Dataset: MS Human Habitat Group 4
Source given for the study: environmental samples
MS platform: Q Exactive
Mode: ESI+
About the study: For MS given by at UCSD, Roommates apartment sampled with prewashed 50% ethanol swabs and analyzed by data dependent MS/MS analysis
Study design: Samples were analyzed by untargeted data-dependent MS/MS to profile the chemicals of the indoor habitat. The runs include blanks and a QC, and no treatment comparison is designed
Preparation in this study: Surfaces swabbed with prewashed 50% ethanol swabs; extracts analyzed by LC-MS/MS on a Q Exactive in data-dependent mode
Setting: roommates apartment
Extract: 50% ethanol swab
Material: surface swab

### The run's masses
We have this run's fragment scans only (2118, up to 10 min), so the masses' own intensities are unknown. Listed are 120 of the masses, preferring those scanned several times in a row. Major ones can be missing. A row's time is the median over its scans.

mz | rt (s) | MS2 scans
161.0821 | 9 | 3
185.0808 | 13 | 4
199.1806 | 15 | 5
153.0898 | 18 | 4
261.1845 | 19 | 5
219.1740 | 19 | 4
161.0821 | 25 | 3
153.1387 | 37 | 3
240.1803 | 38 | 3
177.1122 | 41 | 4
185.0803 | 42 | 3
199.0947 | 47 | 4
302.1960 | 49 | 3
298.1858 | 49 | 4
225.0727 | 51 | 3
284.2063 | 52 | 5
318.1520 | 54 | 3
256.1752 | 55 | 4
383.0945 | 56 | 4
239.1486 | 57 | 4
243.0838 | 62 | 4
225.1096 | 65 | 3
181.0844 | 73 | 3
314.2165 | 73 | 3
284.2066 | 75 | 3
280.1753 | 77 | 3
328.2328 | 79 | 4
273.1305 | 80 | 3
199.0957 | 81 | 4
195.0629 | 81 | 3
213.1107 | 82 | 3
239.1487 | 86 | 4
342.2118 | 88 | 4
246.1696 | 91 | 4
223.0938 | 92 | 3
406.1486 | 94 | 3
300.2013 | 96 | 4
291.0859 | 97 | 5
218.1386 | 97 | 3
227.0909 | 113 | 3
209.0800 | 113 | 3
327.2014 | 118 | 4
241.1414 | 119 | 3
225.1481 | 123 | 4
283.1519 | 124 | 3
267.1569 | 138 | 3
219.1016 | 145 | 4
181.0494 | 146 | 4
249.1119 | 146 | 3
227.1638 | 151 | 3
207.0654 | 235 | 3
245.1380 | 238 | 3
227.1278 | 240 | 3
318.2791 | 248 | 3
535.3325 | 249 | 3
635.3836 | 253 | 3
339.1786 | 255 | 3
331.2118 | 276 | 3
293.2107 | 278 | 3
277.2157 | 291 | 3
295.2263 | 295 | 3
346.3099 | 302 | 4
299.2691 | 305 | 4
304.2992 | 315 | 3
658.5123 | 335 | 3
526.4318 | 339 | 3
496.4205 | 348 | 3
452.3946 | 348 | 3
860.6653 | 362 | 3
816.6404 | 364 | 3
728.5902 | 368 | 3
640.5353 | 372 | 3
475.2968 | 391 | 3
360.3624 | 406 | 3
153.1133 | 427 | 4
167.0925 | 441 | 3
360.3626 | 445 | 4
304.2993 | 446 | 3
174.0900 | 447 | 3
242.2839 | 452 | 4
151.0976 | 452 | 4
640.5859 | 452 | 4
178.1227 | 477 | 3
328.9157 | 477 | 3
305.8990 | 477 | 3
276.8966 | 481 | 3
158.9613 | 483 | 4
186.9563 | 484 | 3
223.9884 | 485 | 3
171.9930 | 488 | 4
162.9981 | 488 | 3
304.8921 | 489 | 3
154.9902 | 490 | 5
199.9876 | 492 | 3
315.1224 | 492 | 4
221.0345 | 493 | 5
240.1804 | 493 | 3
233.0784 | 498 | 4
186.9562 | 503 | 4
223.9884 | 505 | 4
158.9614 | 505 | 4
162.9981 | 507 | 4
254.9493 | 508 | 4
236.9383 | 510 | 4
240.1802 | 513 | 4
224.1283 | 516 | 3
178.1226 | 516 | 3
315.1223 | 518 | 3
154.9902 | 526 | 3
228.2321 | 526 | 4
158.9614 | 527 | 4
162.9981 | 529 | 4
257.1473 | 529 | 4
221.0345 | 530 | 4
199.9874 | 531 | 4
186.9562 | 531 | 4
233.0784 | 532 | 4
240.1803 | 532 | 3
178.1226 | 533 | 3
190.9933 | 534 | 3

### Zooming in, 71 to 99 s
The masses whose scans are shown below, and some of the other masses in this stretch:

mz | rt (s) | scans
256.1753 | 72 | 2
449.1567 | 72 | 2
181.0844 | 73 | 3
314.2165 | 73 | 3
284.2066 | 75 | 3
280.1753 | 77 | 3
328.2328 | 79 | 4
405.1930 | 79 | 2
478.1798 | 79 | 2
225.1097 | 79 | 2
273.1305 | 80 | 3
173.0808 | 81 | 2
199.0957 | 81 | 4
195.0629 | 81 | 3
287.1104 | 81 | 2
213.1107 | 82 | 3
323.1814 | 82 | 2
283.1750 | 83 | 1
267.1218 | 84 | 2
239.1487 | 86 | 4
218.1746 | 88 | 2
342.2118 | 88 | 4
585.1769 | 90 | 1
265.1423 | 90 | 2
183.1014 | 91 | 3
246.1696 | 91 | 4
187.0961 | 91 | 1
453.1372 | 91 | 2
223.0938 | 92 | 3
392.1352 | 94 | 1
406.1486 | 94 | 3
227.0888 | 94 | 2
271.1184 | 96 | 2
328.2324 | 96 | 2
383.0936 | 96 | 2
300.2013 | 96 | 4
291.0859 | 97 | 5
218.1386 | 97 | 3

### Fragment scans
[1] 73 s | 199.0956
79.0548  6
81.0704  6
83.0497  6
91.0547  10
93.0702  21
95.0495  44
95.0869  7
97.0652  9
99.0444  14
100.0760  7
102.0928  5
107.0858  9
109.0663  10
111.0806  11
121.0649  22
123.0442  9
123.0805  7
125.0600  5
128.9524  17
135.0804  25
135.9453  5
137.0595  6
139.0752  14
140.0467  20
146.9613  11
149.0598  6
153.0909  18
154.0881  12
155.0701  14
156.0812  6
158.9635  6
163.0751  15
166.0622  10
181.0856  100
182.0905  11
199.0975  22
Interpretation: Likely formula C10H14O4 ([M+H]+, ion C10H15O4+). Confidence 0.88.
Assigned peaks:
  79.0548: C6H7+
  81.0704: C6H9+
  83.0497: C5H7O+
  91.0547: C7H7+
  93.0702: C7H9+
  95.0495: C6H7O+
  97.0652: C6H9O+
  99.0444: C5H7O2+
  107.0858: C8H11+ (C2H4O4 lost)
  111.0806: C7H11O+ (C3H4O3 lost)
  121.0649: C8H9O+ (C2H6O3 lost)
  123.0442: C7H7O2+ (C3H8O2 lost)
  123.0805: C8H11O+ (C2H4O3 lost)
  125.0600: C7H9O2+ (C3H6O2 lost)
  135.0804: C9H11O+ (CH2O2 + H2O lost)
  137.0595: C8H9O2+ (C2H6O2 lost)
  139.0752: C8H11O2+ (C2H4O2 lost)
  140.0467: C7H8O3+•
  149.0598: C9H9O2+
  153.0909: C9H13O2+ (CH2O2 lost)
  155.0701: C8H11O3+ (C2H4O lost)
  163.0751: C10H11O2+ (2 H2O lost)
  181.0856: C10H13O3+ (H2O lost)
  199.0975: precursor

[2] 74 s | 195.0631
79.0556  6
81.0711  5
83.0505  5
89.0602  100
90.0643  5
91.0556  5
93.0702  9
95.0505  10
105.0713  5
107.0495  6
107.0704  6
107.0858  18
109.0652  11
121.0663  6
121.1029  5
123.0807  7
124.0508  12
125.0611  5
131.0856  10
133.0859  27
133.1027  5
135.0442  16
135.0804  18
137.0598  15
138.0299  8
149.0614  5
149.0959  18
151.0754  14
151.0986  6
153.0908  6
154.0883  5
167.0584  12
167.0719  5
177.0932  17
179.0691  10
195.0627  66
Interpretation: Composition C8H12NaO4+; not identified further. This ion alone may not settle the call. Confidence 0.94.
Assigned peaks:
  89.0602: C4H9O2+
  93.0702: C7H9+
  107.0495: C7H7O+
  107.0704: C4H11O3+ (C4HNaO lost)
  109.0652: C7H9O+ (CH3NaO3 lost)
  135.0442: C8H7O2+
  137.0598: C8H9O2+
  195.0627: precursor

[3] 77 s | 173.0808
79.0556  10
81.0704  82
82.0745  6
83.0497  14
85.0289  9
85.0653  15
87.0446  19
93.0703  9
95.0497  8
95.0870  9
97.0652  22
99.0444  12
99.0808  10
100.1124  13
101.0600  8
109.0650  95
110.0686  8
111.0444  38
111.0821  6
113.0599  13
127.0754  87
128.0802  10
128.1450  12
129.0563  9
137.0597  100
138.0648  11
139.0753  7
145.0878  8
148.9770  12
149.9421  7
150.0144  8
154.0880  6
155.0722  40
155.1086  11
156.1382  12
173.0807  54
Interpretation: Composition C8H13O4+; not identified further. Confidence 0.96.
Assigned peaks:
  81.0704: C6H9+ (C2H4O4 lost)
  83.0497: C5H7O+ (C3H6O3 lost)
  85.0289: C4H5O2+ (C4H8O2 lost)
  85.0653: C5H9O+ (C3H4O3 lost)
  87.0446: C4H7O2+ (C4H6O2 lost)
  93.0703: C7H9+ (CH4O4 lost)
  95.0497: C6H7O+ (C2H6O3 lost)
  97.0652: C6H9O+ (C2H4O3 lost)
  99.0444: C5H7O2+ (C3H6O2 lost)
  99.0808: C6H11O+ (C2H2O3 lost)
  101.0600: C5H9O2+ (C3H4O2 lost)
  109.0650: C7H9O+ (CH2O2 + H2O lost)
  111.0444: C6H7O2+ (C2H6O2 lost)
  113.0599: C6H9O2+ (C2H4O2 lost)
  127.0754: C7H11O2+ (CH2O2 lost)
  137.0597: C8H9O2+ (2 H2O lost)
  173.0807: precursor

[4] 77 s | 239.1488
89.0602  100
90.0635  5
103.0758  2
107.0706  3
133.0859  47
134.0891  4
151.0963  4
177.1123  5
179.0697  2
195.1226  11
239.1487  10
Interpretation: Composition C10H23O6+; not identified further. Possibly formed in the source. Confidence 1.00.
Assigned peaks:
  89.0602: C4H9O2+
  177.1123: C8H17O4+ (C2H6O2 lost)
  195.1226: C8H19O5+ (C2H4O lost)
  239.1487: precursor

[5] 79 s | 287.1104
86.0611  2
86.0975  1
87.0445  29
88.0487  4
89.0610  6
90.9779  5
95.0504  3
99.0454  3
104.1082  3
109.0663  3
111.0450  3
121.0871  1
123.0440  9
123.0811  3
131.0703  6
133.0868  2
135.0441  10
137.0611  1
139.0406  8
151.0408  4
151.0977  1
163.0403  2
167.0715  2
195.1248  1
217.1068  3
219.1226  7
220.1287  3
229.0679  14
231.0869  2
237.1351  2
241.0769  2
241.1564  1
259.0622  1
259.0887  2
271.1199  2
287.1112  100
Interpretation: Small ions: 123.0811 C8H11O+, 111.0450 C6H7O2+, 87.0445 C4H7O2+. Formula: undetermined. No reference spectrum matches.

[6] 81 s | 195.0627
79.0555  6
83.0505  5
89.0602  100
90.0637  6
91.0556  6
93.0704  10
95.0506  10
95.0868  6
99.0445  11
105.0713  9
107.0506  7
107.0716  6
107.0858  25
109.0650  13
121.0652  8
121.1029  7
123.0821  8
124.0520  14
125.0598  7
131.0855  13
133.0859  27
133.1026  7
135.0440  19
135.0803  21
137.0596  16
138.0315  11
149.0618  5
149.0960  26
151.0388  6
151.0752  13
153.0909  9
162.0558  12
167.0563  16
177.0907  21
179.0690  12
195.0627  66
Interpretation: Composition C8H12NaO4+; not identified further. This ion alone may not settle the call. Confidence 0.94.
Assigned peaks:
  89.0602: C4H9O2+
  93.0704: C7H9+
  99.0445: C5H7O2+ (C3H5NaO2 lost)
  109.0650: C7H9O+ (CH3NaO3 lost)
  121.0652: C8H9O+
  124.0520: C7H8O2+•
  125.0598: C7H9O2+ (CH3NaO2 lost)
  135.0440: C8H7O2+
  137.0596: C8H9O2+
  195.0627: precursor

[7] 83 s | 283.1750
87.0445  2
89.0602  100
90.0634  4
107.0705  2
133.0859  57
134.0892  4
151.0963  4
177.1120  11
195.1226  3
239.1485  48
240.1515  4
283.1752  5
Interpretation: Level 2: Hexaethylene glycol | C12H26O7 | [M+H]+ | C(CO)OCCOCCOCCOCCOCCO.
Assigned peaks:
  87.0445: C4H7O2+
  89.0602: C4H9O2+ (piece *CCOCCO)
  151.0963: C6H15O4+ (piece *OCCOCCOCCO)
  177.1120: C8H17O4+ (piece *CCOCCOCCOCCO)
  195.1226: C8H19O5+ (piece *OCCOCCOCCOCCO)
  239.1485: C10H23O6+ (C2H4O lost)
  283.1752: precursor

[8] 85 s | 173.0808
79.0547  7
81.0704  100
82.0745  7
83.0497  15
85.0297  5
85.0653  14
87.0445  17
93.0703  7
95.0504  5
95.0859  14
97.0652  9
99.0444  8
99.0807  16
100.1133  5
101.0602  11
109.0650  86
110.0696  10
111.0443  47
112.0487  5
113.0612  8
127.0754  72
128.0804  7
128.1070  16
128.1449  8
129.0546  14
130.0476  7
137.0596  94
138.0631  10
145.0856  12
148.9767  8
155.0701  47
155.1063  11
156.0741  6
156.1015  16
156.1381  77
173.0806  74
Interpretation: Likely formula C8H12O4 ([M+H]+, ion C8H13O4+). Confidence 0.76.
Assigned peaks:
  79.0547: C6H7+ (C2H6O4 lost)
  81.0704: C6H9+ (C2H4O4 lost)
  83.0497: C5H7O+ (C3H6O3 lost)
  85.0653: C5H9O+ (C3H4O3 lost)
  87.0445: C4H7O2+ (C4H6O2 lost)
  93.0703: C7H9+ (CH4O4 lost)
  95.0859: C7H11+ (CH2O4 lost)
  97.0652: C6H9O+ (C2H4O3 lost)
  99.0444: C5H7O2+ (C3H6O2 lost)
  99.0807: C6H11O+ (C2H2O3 lost)
  101.0602: C5H9O2+ (C3H4O2 lost)
  109.0650: C7H9O+ (CH2O2 + H2O lost)
  111.0443: C6H7O2+ (C2H6O2 lost)
  127.0754: C7H11O2+ (CH2O2 lost)
  129.0546: C6H9O3+ (C2H4O lost)
  137.0596: C8H9O2+ (2 H2O lost)
  145.0856: C7H13O3+ (CO lost)
  155.0701: C8H11O3+ (H2O lost)
  173.0806: precursor

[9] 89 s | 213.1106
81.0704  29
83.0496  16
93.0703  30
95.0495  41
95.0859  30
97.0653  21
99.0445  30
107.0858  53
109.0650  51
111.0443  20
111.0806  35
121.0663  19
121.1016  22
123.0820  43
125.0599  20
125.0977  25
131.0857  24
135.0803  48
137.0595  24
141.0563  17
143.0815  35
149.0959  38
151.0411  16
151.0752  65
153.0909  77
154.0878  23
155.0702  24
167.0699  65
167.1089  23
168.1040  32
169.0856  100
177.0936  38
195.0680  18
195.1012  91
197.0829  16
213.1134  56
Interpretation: Composition C11H17O4+; not identified further. This ion alone may not settle the call. Confidence 0.95.
Assigned peaks:
  81.0704: C6H9+
  83.0496: C5H7O+
  93.0703: C7H9+
  95.0495: C6H7O+
  95.0859: C7H11+
  97.0653: C6H9O+
  99.0445: C5H7O2+
  107.0858: C8H11+
  109.0650: C7H9O+
  111.0443: C6H7O2+
  111.0806: C7H11O+
  121.1016: C9H13+ (C2H4O4 lost)
  125.0599: C7H9O2+ (C4H8O2 lost)
  131.0857: C10H11+
  135.0803: C9H11O+ (C2H6O3 lost)
  137.0595: C8H9O2+ (C3H8O2 lost)
  149.0959: C10H13O+ (CH2O2 + H2O lost)
  151.0752: C9H11O2+ (C2H6O2 lost)
  153.0909: C9H13O2+ (C2H4O2 lost)
  155.0702: C8H11O3+ (C3H6O lost)
  167.0699: C9H11O3+ (C2H6O lost)
  169.0856: C9H13O3+ (C2H4O lost)
  195.1012: C11H15O3+ (H2O lost)
  213.1134: precursor

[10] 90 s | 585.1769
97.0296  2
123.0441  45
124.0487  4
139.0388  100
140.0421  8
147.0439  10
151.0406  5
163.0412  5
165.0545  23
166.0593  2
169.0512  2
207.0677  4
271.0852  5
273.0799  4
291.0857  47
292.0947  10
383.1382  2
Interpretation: Composition C26H33O15+; not identified further. Confidence 1.00.
Assigned peaks:
  123.0441: C7H7O2+
  139.0388: C7H7O3+
  147.0439: C9H7O2+
  165.0545: C9H9O3+
  291.0857: C15H15O6+

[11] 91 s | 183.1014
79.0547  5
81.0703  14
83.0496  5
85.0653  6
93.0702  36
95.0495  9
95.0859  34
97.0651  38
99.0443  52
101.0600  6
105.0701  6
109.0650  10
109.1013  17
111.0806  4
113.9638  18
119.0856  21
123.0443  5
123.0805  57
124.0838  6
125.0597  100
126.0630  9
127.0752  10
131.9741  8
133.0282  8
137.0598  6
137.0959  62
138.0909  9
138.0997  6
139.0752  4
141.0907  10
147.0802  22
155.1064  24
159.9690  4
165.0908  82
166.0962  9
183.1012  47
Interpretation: Composition C10H15O3+; not identified further. Possibly formed in the source. Confidence 1.00.
Assigned peaks:
  79.0547: C6H7+
  81.0703: C6H9+
  83.0496: C5H7O+
  85.0653: C5H9O+ (C5H6O2 lost)
  93.0702: C7H9+ (C3H6O3 lost)
  95.0495: C6H7O+ (C4H8O2 lost)
  95.0859: C7H11+ (C3H4O3 lost)
  97.0651: C6H9O+ (C4H6O2 lost)
  99.0443: C5H7O2+ (C5H8O lost)
  101.0600: C5H9O2+ (C5H6O lost)
  105.0701: C8H9+ (C2H6O3 lost)
  109.0650: C7H9O+ (C3H6O2 lost)
  109.1013: C8H13+ (C2H2O3 lost)
  111.0806: C7H11O+ (C3H4O2 lost)
  119.0856: C9H11+ (CH2O2 + H2O lost)
  123.0443: C7H7O2+ (C3H8O lost)
  123.0805: C8H11O+ (C2H4O2 lost)
  125.0597: C7H9O2+ (C3H6O lost)
  127.0752: C7H11O2+ (C3H4O lost)
  137.0598: C8H9O2+ (C2H6O lost)
  137.0959: C9H13O+ (CH2O2 lost)
  139.0752: C8H11O2+ (C2H4O lost)
  141.0907: C8H13O2+ (C2H2O lost)
  147.0802: C10H11O+ (2 H2O lost)
  155.1064: C9H15O2+ (CO lost)
  165.0908: C10H13O2+ (H2O lost)
  183.1012: precursor

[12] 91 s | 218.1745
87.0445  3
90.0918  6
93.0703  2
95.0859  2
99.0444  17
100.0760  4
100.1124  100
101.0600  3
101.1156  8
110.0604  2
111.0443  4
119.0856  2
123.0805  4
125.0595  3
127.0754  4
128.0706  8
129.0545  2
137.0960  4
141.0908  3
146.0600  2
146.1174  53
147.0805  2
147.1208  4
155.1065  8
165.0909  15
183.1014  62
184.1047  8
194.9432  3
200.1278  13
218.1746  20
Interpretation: Likely formula C11H23NO3 ([M+H]+, ion C11H24NO3+). Confidence 0.95. Likely class: Carboxylic acids and derivatives.
Assigned peaks:
  90.0918: C4H12NO+
  99.0444: C5H7O2+
  100.0760: C5H10NO+
  100.1124: C6H14N+
  146.1174: C7H16NO2+ (C4H8O lost)
  155.1065: C9H15O2+
  218.1746: precursor

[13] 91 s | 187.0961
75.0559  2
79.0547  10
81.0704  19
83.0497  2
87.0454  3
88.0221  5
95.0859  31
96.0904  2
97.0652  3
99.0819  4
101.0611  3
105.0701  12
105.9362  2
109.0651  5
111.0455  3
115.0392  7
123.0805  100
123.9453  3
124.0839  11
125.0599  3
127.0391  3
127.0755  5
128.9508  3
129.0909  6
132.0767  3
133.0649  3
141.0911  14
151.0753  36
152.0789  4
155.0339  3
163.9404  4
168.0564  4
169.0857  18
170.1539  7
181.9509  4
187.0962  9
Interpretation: Composition C9H15O4+; not identified further. Confidence 1.00.
Assigned peaks:
  79.0547: C6H7+
  81.0704: C6H9+
  95.0859: C7H11+ (C2H4O4 lost)
  105.0701: C8H9+
  109.0651: C7H9O+ (C2H6O3 lost)
  115.0392: C5H7O3+ (C4H8O lost)
  123.0805: C8H11O+ (CH2O2 + H2O lost)
  127.0755: C7H11O2+ (C2H4O2 lost)
  129.0909: C7H13O2+ (C2H2O2 lost)
  141.0911: C8H13O2+ (CH2O2 lost)
  151.0753: C9H11O2+ (2 H2O lost)
  169.0857: C9H13O3+ (H2O lost)
  187.0962: precursor

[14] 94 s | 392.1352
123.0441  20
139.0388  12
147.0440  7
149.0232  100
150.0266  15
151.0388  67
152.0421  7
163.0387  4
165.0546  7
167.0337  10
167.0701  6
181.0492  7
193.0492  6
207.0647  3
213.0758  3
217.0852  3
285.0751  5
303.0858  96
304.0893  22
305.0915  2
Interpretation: Likely formula C19H18O8 ([M+NH4]+, ion C19H22NO8+). Confidence 0.89.
Assigned peaks:
  123.0441: C7H7O2+
  139.0388: C7H7O3+
  147.0440: C9H7O2+
  149.0232: C8H5O3+
  151.0388: C8H7O3+
  165.0546: C9H9O3+
  167.0337: C8H7O4+
  167.0701: C9H11O3+
  181.0492: C9H9O4+
  193.0492: C10H9O4+
  285.0751: C16H13O5+
  303.0858: C16H15O6+ (C3H7NO2 lost)

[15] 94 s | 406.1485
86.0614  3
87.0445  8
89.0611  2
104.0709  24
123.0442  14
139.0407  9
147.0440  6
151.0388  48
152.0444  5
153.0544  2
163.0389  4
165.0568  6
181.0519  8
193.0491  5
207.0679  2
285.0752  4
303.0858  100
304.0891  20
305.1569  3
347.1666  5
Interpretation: Likely formula C20H23NO8 ([M+H]+, ion C20H24NO8+). Confidence 0.95. Likely class: Flavonoids.
Assigned peaks:
  87.0445: C4H7O2+
  104.0709: C4H10NO2+
  123.0442: C7H7O2+
  147.0440: C9H7O2+
  151.0388: C8H7O3+
  193.0491: C10H9O4+
  285.0752: C16H13O5+
  303.0858: C16H15O6+
Chance of each structure for C20H23NO8 [M+H]+:
  O=C(O)CCCNCc1c(O)cc(O)c2c1OC(c1ccc(O)c(O)c1)C(O)C2 (in silico) 20%
  none of these 80%

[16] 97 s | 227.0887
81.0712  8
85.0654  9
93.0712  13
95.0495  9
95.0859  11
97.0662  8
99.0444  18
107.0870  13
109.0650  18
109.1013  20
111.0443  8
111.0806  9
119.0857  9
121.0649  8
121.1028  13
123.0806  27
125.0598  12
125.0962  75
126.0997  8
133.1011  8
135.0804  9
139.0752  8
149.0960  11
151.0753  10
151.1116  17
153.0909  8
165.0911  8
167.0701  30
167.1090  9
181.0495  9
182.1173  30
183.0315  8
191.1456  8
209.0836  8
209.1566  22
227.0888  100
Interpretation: Likely formula C9H16O5 ([M+Na]+, ion C9H16NaO5+). This ion alone may not settle the call. Confidence 0.92.
Assigned peaks:
  85.0654: C5H9O+
  95.0495: C6H7O+
  95.0859: C7H11+
  99.0444: C5H7O2+
  109.0650: C7H9O+
  109.1013: C8H13+
  111.0443: C6H7O2+
  111.0806: C7H11O+
  119.0857: C9H11+
  121.0649: C8H9O+
  123.0806: C8H11O+
  125.0598: C7H9O2+
  125.0962: C8H13O+
  135.0804: C9H11O+
  139.0752: C8H11O2+
  151.0753: C9H11O2+
  153.0909: C9H13O2+
  167.0701: C9H11O3+
  227.0888: precursor

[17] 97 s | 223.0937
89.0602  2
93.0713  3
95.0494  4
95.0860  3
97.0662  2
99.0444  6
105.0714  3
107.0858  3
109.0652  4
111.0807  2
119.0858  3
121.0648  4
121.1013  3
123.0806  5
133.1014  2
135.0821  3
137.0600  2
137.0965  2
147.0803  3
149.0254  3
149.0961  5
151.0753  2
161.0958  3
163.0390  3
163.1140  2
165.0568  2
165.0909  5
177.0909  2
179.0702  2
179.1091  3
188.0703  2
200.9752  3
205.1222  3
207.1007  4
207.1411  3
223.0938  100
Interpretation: Tentative composition C10H16NaO4+. Confidence 0.60.
Assigned peaks:
  89.0602: C4H9O2+
  95.0494: C6H7O+
  95.0860: C7H11+
  99.0444: C5H7O2+
  107.0858: C8H11+
  109.0652: C7H9O+
  111.0807: C7H11O+
  119.0858: C9H11+
  121.0648: C8H9O+
  121.1013: C9H13+
  123.0806: C8H11O+
  137.0600: C8H9O2+
  137.0965: C9H13O+ (CH3NaO3 lost)
  147.0803: C10H11O+
  149.0961: C10H13O+
  151.0753: C9H11O2+
  165.0909: C10H13O2+
  223.0938: precursor

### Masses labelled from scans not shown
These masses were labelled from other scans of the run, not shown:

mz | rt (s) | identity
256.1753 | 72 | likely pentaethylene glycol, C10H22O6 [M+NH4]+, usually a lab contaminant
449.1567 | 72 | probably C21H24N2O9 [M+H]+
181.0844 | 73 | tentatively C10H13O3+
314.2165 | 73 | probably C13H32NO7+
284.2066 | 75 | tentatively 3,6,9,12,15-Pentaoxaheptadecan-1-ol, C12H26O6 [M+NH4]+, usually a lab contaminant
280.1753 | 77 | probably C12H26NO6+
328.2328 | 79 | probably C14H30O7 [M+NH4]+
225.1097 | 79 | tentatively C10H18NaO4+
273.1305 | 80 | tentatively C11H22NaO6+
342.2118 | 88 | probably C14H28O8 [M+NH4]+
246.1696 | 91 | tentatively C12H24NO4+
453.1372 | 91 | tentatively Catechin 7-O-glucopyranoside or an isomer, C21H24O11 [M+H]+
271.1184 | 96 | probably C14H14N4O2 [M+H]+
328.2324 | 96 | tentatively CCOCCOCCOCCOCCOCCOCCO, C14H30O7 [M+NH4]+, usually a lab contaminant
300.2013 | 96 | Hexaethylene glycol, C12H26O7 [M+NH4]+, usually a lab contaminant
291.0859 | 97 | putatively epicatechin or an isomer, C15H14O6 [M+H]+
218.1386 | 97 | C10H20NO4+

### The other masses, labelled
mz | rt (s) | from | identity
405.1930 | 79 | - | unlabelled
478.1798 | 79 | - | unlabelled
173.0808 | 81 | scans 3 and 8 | probably C8H12O4 [M+H]+
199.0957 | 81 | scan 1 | probably C10H14O4 [M+H]+
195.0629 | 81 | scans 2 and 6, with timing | probably [M+Na]+ of the molecule that gives 173.0808 (C8H12O4)
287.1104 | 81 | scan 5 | unlabelled
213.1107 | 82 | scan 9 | probably C11H17O4+
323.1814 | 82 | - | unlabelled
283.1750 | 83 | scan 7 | putatively Hexaethylene glycol, C12H26O7 [M+H]+, usually a lab contaminant
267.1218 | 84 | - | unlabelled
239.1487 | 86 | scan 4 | C10H23O6+, in a PEG-type series, so probably a contaminant
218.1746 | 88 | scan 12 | probably C11H23NO3 [M+H]+
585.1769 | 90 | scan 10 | C26H33O15+
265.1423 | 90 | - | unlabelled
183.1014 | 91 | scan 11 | C10H15O3+
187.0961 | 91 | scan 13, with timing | probably [M+H-H2O]+ of the molecule that gives 227.0888 (C9H16O5)
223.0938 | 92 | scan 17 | tentatively C10H16NaO4+
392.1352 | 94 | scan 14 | probably C19H18O8 [M+NH4]+
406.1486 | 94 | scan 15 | probably C20H23NO8 [M+H]+
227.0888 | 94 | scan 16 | probably C9H16O5 [M+Na]+
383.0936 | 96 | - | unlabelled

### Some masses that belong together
- At 81 s, 2 masses probably come from one molecule, C8H12O4: 173.0808 [M+H]+ and 195.0629 [M+Na]+.
- At 94 s, 2 masses probably come from one molecule, C9H16O5: 227.0888 [M+Na]+ and 187.0961 [M+H-H2O]+.